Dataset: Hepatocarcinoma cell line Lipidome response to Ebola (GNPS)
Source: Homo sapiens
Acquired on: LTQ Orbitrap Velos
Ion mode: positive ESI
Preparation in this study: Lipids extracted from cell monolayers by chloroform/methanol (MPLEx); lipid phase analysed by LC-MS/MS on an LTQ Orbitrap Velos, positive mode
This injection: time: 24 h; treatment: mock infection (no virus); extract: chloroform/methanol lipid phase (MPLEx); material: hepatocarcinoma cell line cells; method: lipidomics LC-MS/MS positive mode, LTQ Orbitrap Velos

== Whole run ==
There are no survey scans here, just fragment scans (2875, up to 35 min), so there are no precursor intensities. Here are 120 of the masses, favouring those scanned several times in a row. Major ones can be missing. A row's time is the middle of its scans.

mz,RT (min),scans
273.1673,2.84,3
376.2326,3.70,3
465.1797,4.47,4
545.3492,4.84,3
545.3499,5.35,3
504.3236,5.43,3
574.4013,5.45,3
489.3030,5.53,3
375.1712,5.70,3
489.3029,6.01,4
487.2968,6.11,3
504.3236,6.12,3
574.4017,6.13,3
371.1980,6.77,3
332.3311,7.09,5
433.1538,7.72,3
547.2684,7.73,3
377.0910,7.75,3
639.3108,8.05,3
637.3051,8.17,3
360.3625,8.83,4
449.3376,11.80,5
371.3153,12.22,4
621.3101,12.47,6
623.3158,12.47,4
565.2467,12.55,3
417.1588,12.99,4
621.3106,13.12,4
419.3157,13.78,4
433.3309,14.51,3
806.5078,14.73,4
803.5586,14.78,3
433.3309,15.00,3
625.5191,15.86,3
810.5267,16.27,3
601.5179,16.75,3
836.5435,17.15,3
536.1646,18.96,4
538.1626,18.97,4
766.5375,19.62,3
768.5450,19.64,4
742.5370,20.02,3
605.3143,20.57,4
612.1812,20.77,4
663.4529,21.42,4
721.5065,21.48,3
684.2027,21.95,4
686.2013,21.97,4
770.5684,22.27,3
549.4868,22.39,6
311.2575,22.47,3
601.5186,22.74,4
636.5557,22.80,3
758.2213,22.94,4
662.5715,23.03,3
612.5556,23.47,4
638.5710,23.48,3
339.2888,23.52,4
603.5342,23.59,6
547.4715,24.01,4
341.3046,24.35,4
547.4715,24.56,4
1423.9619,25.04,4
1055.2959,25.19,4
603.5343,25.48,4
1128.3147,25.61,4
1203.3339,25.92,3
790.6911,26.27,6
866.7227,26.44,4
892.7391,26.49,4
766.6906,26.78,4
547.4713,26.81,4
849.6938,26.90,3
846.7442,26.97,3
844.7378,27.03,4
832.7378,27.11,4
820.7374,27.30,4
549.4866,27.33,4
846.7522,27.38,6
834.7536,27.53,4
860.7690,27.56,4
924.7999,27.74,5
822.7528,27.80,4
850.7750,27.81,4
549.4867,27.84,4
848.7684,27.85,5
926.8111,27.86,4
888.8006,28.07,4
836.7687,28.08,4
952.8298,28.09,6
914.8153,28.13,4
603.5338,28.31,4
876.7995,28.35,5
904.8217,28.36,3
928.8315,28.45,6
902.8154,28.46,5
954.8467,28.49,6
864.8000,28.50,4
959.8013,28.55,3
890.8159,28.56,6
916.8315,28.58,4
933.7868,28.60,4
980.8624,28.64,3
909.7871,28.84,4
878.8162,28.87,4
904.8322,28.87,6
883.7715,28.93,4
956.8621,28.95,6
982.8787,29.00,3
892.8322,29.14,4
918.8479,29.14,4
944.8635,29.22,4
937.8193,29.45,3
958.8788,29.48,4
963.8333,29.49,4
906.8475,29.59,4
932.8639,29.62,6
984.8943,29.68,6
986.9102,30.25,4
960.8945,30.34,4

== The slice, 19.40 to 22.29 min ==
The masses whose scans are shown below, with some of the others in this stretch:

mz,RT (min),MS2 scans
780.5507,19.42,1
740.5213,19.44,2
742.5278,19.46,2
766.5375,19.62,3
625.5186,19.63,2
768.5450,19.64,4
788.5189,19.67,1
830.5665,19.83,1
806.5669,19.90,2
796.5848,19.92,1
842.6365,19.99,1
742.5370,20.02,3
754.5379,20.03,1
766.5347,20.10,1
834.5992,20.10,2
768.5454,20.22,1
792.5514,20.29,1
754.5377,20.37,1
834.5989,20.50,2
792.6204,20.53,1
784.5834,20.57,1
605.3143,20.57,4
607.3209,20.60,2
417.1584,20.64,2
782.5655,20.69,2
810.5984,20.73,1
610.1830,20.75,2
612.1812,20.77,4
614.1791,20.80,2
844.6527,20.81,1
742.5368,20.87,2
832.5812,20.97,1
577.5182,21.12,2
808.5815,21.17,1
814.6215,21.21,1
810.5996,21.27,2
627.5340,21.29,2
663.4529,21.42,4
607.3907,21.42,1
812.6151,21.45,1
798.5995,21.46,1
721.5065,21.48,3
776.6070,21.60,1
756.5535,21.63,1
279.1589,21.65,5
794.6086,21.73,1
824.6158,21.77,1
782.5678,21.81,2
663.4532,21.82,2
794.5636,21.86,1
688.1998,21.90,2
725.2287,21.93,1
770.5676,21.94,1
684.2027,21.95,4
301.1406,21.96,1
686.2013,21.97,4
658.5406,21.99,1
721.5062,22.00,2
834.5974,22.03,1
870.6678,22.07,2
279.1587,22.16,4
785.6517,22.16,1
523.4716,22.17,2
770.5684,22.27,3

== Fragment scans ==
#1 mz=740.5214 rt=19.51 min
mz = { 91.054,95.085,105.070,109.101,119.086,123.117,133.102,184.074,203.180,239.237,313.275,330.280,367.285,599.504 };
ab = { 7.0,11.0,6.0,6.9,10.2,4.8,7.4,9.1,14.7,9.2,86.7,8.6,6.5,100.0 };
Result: Ion formula C41H75NO8P+; adduct and structure open.
Peak assignments: 599.504 = C39H67O4+; 367.285 = C22H39O4+; 330.280 = C22H36NO+; 313.275 = C19H37O3+; 239.237 = C16H31O+; 203.180 = C15H23+; 184.074 = C5H15NO4P+; 133.102 = C10H13+; 123.117 = C9H15+; 119.086 = C9H11+; 109.101 = C8H13+; 105.070 = C8H9+; 95.085 = C7H11+; 91.054 = C7H7+

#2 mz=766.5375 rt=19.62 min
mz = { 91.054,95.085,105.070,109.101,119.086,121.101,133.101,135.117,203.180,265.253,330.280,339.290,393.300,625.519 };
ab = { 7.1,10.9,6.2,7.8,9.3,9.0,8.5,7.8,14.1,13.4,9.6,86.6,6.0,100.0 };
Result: [M+H]+ of PE 38:5, C43H76NO8P (rule-based lipid annotation).
Peak assignments: 625.519 = C41H69O4+; 393.300 = C24H41O4+; 339.290 = C21H39O3+; 330.280 = C22H36NO+; 265.253 = C18H33O+; 203.180 = C15H23+; 135.117 = C10H15+; 133.101 = C10H13+; 121.101 = C9H13+; 119.086 = C9H11+; 109.101 = C8H13+; 105.070 = C8H9+; 95.085 = C7H11+; 91.054 = C7H7+

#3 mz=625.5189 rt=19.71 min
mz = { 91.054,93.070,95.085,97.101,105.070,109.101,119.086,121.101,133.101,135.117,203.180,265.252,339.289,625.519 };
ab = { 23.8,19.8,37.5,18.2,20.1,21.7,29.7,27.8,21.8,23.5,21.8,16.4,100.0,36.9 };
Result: Ion formula C41H69O4+; adduct and structure open. Likely class: Glycerolipids.
Peak assignments: 625.519 = C41H69O4+ precursor; 339.289 = C21H39O3+; 265.252 = C18H33O+; 203.180 = C15H23+; 135.117 = C10H15+; 133.101 = C10H13+; 121.101 = C9H13+; 119.086 = C9H11+; 109.101 = C8H13+; 105.070 = C8H9+; 97.101 = C7H13+; 95.085 = C7H11+; 93.070 = C7H9+; 91.054 = C7H7+

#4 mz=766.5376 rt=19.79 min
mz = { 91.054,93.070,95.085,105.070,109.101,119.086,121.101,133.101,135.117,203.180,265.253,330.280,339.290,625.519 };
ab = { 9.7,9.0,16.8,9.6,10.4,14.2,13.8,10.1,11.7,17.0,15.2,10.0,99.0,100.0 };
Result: Ion formula C43H77NO8P+; adduct and structure open. Likely class: Glycerophospholipids.
Peak assignments: 625.519 = C41H69O4+; 339.290 = C21H39O3+; 330.280 = C22H36NO+; 265.253 = C18H33O+; 203.180 = C15H23+; 135.117 = C10H15+; 133.101 = C10H13+; 121.101 = C9H13+; 119.086 = C9H11+; 109.101 = C8H13+; 105.070 = C8H9+; 95.085 = C7H11+; 93.070 = C7H9+; 91.054 = C7H7+

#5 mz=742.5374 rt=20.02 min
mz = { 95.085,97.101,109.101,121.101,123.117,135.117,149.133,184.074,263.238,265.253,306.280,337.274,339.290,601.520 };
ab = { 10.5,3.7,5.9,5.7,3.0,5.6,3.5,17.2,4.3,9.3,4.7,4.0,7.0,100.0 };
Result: Ion formula C41H77NO8P+; adduct and structure open. Likely class: Glycerophospholipids.
Peak assignments: 601.520 = C39H69O4+; 339.290 = C21H39O3+; 337.274 = C21H37O3+; 306.280 = C20H36NO+; 265.253 = C18H33O+; 263.238 = C18H31O+; 184.074 = C5H15NO4P+; 135.117 = C10H15+; 121.101 = C9H13+; 109.101 = C8H13+; 95.085 = C7H11+

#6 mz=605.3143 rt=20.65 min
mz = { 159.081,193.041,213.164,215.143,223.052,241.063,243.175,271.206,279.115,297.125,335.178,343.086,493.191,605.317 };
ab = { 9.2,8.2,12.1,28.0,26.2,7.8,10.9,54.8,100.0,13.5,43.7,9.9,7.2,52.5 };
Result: [M+H]+, C33H50O6P2, CC(C)(C)c1cc(C(C)(C)C)ccc1OP1OCC2(CO1)COP(Oc1ccc(C(C)(C)C)cc1C(C)(C)C)OC2, Bis (2,4-di-tert-butylphenyl) pentaerythritol diphosphite [level 2].
Peak assignments: 605.317 = C33H51O6P2+ precursor; 335.178 = C19H28O3P+; 279.115 = C15H20O3P+; 271.206 = C19H27O+; 243.175 = C17H23O+; 223.052 = C11H12O3P+; 215.143 = C15H19O+; 213.164 = C16H21+; 159.081 = C11H11O+

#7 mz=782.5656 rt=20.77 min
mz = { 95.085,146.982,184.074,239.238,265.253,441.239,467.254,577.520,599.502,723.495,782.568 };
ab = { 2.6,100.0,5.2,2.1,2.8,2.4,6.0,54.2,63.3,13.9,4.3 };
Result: [M+Na]+ of PC 34:1, C42H82NO8P.
Peak assignments: 782.568 = C42H82NNaO8P+ precursor; 723.495 = C39H73NaO8P+; 577.520 = C37H69O4+; 467.254 = C23H41NaO6P+; 146.982 = C2H5NaO4P+

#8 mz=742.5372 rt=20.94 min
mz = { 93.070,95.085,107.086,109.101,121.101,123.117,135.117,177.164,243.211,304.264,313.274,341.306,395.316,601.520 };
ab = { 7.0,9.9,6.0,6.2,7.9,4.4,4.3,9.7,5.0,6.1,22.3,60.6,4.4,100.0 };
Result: [M+H]+ of PE 36:3, C41H76NO8P (rule-based lipid annotation).
Peak assignments: 601.520 = C39H69O4+; 395.316 = C24H43O4+; 341.306 = C21H41O3+; 313.274 = C19H37O3+; 304.264 = C20H34NO+; 243.211 = C18H27+; 177.164 = C13H21+; 135.117 = C10H15+; 123.117 = C9H15+; 121.101 = C9H13+; 109.101 = C8H13+; 107.086 = C8H11+; 95.085 = C7H11+; 93.070 = C7H9+

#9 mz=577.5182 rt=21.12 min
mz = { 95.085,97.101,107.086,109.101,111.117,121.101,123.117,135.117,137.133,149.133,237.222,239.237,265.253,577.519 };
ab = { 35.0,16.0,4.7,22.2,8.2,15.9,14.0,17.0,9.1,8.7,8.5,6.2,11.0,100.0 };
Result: Ion formula C37H69O4+; adduct and structure open. Likely class: Glycerolipids.
Peak assignments: 577.519 = C37H69O4+ precursor; 265.253 = C18H33O+; 239.237 = C16H31O+; 237.222 = C16H29O+; 149.133 = C11H17+; 137.133 = C10H17+; 135.117 = C10H15+; 123.117 = C9H15+; 121.101 = C9H13+; 111.117 = C8H15+; 109.101 = C8H13+; 107.086 = C8H11+; 97.101 = C7H13+; 95.085 = C7H11+

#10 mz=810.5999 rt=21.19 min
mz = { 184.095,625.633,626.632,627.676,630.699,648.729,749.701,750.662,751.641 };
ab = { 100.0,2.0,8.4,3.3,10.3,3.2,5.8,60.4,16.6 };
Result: Best ion formula, uncertain: C46H85NO8P+. This scan alone may not settle the call.

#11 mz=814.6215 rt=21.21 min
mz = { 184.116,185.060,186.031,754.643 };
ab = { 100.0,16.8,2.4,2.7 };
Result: Best ion formula, uncertain: C46H87NO8P+. The selected precursor is its M+2 isotope peak.

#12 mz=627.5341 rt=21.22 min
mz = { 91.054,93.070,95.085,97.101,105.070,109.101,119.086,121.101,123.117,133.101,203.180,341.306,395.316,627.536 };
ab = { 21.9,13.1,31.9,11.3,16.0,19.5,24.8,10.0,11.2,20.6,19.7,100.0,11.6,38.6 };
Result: Likely formula C41H72O5 ([M+H-H2O]+, ion C41H71O4+). Likely class: Glycerolipids.
Peak assignments: 627.536 = C41H71O4+ precursor; 395.316 = C24H43O4+; 341.306 = C21H41O3+; 203.180 = C15H23+; 133.101 = C10H13+; 123.117 = C9H15+; 121.101 = C9H13+; 119.086 = C9H11+; 109.101 = C8H13+; 105.070 = C8H9+; 97.101 = C7H13+; 95.085 = C7H11+; 93.070 = C7H9+; 91.054 = C7H7+

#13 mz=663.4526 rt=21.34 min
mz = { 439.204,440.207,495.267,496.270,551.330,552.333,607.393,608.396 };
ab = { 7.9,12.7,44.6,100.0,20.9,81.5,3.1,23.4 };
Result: Likely Tris(2,4-di-tert-butylphenyl)phosphate, CC(C)(C)c1ccc(OP(=O)(Oc2ccc(C(C)(C)C)cc2C(C)(C)C)Oc2ccc(C(C)(C)C)cc2C(C)(C)C)c(C(C)(C)C)c1 (C42H63O4P, [M+H]+).

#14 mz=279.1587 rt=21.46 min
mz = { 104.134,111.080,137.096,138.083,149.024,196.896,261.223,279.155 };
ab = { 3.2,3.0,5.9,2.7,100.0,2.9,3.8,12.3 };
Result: Tentatively Dibutyl phthalate, CCCCOC(=O)c1ccccc1C(=O)OCCCC or a related isomer (C16H22O4, [M+H]+).
Peak assignments: 149.024 = C8H5O3+; 137.096 = C9H13O+

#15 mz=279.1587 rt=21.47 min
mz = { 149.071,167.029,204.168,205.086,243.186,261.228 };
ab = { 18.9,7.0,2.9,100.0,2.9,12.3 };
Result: Ion formula C16H23O4+; adduct and structure open.
Peak assignments: 205.086 = C12H13O3+

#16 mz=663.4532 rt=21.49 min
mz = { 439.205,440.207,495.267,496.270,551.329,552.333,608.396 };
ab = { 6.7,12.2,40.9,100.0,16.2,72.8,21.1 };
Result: Likely Tris(2,4-di-tert-butylphenyl)phosphate, CC(C)(C)c1ccc(OP(=O)(Oc2ccc(C(C)(C)C)cc2C(C)(C)C)Oc2ccc(C(C)(C)C)cc2C(C)(C)C)c(C(C)(C)C)c1 (C42H63O4P, [M+H]+).

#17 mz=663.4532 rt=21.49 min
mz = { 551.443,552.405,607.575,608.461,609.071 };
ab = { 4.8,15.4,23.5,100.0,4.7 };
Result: Ion formula C42H64O4P+; adduct and structure open. This scan alone may not settle the call. Much of the strong signal is not assigned to this ion.

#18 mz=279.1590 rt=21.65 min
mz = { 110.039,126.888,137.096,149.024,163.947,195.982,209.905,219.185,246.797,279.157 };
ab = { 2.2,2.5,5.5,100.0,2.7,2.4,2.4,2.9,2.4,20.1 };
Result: Likely formula C16H22O4 ([M+H]+, ion C16H23O4+). Likely class: Benzene and substituted derivatives.
Structure candidates for C16H22O4 [M+H]+, most likely first: Dibutyl phthalate, CCCCOC(=O)c1ccccc1C(=O)OCCCC 46%; Diisobutyl phthalate, CC(C)COC(=O)c1ccccc1C(=O)OCC(C)C 7%; Octyl hydrogen phthalate, CCCCCCCCOC(=O)c1ccccc1C(=O)O 5%; something else 42%
Peak assignments: 279.157 = C16H23O4+ precursor; 149.024 = C8H5O3+; 137.096 = C9H13O+

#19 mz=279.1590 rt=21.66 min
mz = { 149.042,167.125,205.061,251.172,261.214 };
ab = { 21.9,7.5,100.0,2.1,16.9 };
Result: Best ion formula, uncertain: C16H23O4+. This scan alone may not settle the call. Much of the strong signal is not assigned to this ion.

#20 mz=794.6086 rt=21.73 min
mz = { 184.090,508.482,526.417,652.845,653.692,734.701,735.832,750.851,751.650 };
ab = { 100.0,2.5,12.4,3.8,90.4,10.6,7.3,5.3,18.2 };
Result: Best ion formula, uncertain: C46H85NO7P+. This scan alone may not settle the call. Much of the strong signal is not assigned to this ion.

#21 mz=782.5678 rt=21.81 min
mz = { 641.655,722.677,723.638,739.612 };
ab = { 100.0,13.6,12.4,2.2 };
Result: Best ion formula, uncertain: C44H81NO8P+. Much of the strong signal is not assigned to this ion.

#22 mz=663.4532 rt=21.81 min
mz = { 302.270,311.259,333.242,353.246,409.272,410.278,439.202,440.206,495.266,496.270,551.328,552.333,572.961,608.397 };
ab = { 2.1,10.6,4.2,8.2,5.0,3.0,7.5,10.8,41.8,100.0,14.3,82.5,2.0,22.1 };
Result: Likely Tris(2,4-di-tert-butylphenyl)phosphate, CC(C)(C)c1ccc(OP(=O)(Oc2ccc(C(C)(C)C)cc2C(C)(C)C)Oc2ccc(C(C)(C)C)cc2C(C)(C)C)c(C(C)(C)C)c1 (C42H63O4P, [M+H]+).

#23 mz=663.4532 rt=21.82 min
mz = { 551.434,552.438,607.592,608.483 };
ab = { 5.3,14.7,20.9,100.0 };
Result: Ion formula C42H64O4P+; adduct and structure open. This scan alone may not settle the call.

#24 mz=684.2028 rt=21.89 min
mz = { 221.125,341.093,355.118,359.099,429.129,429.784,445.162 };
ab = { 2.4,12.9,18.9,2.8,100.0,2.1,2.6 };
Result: Likely siloxane background ion. This scan alone may not settle the call.

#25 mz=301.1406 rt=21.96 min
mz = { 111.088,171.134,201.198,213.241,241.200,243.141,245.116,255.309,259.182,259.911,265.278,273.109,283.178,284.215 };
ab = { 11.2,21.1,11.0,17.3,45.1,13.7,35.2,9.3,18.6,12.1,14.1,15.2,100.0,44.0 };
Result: Best ion formula, uncertain: C16H22NaO4+. Much of the strong signal is not assigned to this ion.

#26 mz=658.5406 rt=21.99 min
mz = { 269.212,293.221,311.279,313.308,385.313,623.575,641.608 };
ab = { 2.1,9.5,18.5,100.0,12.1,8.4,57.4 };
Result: Ion formula C41H72NO5+; adduct and structure open. This scan alone may not settle the call.

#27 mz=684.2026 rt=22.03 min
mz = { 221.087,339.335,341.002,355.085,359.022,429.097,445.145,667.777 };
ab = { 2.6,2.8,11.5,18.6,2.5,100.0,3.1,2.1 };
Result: Likely siloxane background ion. This scan alone may not settle the call.

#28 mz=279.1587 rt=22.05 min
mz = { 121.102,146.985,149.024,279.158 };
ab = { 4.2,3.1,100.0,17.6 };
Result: Likely formula C16H22O4 ([M+H]+, ion C16H23O4+). Likely class: Benzene and substituted derivatives.
Structure candidates for C16H22O4 [M+H]+, most likely first: Dibutyl phthalate, CCCCOC(=O)c1ccccc1C(=O)OCCCC 27%; Diisobutyl phthalate, CC(C)COC(=O)c1ccccc1C(=O)OCC(C)C 5%; Octyl hydrogen phthalate, CCCCCCCCOC(=O)c1ccccc1C(=O)O 5%; something else 63%
Peak assignments: 279.158 = C16H23O4+ precursor; 149.024 = C8H5O3+; 121.102 = C9H13+

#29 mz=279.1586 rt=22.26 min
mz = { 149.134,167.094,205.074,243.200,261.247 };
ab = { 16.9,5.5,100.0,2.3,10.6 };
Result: Ion formula C16H23O4+; adduct and structure open. This scan alone may not settle the call. Much of the strong signal is not assigned to this ion.

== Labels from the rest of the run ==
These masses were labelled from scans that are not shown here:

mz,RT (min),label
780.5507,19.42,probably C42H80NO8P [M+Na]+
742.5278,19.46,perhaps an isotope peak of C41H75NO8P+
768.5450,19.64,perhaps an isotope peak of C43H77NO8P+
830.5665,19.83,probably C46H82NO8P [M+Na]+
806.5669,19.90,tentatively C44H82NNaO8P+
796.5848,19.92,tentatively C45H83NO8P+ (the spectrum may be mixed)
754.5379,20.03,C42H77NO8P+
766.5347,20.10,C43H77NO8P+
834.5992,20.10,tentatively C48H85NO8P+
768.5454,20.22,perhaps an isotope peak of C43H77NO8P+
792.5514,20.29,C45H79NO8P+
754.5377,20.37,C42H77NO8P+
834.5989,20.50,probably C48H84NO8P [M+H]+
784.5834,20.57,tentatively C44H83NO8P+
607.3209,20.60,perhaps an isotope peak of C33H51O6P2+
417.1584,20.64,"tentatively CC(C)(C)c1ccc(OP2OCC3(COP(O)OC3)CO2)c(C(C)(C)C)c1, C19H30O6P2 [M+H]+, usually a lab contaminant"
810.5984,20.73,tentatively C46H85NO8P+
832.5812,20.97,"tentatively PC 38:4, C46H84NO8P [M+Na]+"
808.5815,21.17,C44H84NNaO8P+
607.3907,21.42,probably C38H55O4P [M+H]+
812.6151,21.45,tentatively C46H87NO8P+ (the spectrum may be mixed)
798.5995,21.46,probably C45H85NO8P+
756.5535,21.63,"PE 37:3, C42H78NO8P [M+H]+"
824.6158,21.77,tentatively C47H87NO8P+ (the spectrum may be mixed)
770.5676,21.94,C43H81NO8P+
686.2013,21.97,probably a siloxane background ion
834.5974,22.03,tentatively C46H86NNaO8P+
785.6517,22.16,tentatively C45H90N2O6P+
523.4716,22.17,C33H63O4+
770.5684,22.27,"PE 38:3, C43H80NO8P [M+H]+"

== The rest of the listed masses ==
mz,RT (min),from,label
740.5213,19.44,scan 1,C41H75NO8P+
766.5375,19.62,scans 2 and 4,"PE 38:5, C43H76NO8P [M+H]+"
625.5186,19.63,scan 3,C41H69O4+
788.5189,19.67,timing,probably [M+Na]+ of the molecule that gives 766.5375 (PE 38:5)
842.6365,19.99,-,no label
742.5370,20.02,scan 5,C41H77NO8P+
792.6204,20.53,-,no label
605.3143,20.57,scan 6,"putatively Bis (2,4-di-tert-butylphenyl) pentaerythritol diphosphite, C33H50O6P2 [M+H]+, usually a lab contaminant"
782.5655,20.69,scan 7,"PC 34:1, C42H82NO8P [M+Na]+"
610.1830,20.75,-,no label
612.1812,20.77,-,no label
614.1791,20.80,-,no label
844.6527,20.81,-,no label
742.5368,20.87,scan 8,"PE 36:3, C41H76NO8P [M+H]+"
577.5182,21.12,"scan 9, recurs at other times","C37H69O4+ (perhaps background, or a peak's tail)"
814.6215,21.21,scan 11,perhaps an isotope peak of C46H87NO8P+
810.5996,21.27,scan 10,tentatively C46H85NO8P+
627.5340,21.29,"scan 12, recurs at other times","probably C41H72O5 [M+H-H2O]+ (perhaps background, or a peak's tail)"
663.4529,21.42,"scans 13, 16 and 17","likely Tris(2,4-di-tert-butylphenyl)phosphate, C42H63O4P [M+H]+, usually a lab contaminant"
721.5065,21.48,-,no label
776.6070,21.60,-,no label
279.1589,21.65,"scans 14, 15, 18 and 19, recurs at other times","tentatively Dibutyl phthalate or an isomer, C16H22O4 [M+H]+, usually a lab contaminant (perhaps background, or a peak's tail)"
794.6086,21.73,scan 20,tentatively C46H85NO7P+ (the spectrum may be mixed)
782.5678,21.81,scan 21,tentatively C44H81NO8P+ (the spectrum may be mixed)
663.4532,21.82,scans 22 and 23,"likely Tris(2,4-di-tert-butylphenyl)phosphate, C42H63O4P [M+H]+, usually a lab contaminant"
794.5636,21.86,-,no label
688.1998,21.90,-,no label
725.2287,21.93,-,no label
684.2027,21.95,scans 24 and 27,probably a siloxane background ion
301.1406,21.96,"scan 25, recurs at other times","tentatively C16H22NaO4+ (the spectrum may be mixed) (perhaps background, or a peak's tail)"
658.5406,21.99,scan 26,probably C41H72NO5+
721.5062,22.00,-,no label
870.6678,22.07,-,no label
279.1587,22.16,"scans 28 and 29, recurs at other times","probably C16H22O4 [M+H]+ (perhaps background, or a peak's tail)"

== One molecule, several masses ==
- At 19.62 min, 2 masses probably come from one molecule, PE 38:5 (C43H76NO8P): 766.5375 [M+H]+ and 788.5189 [M+Na]+.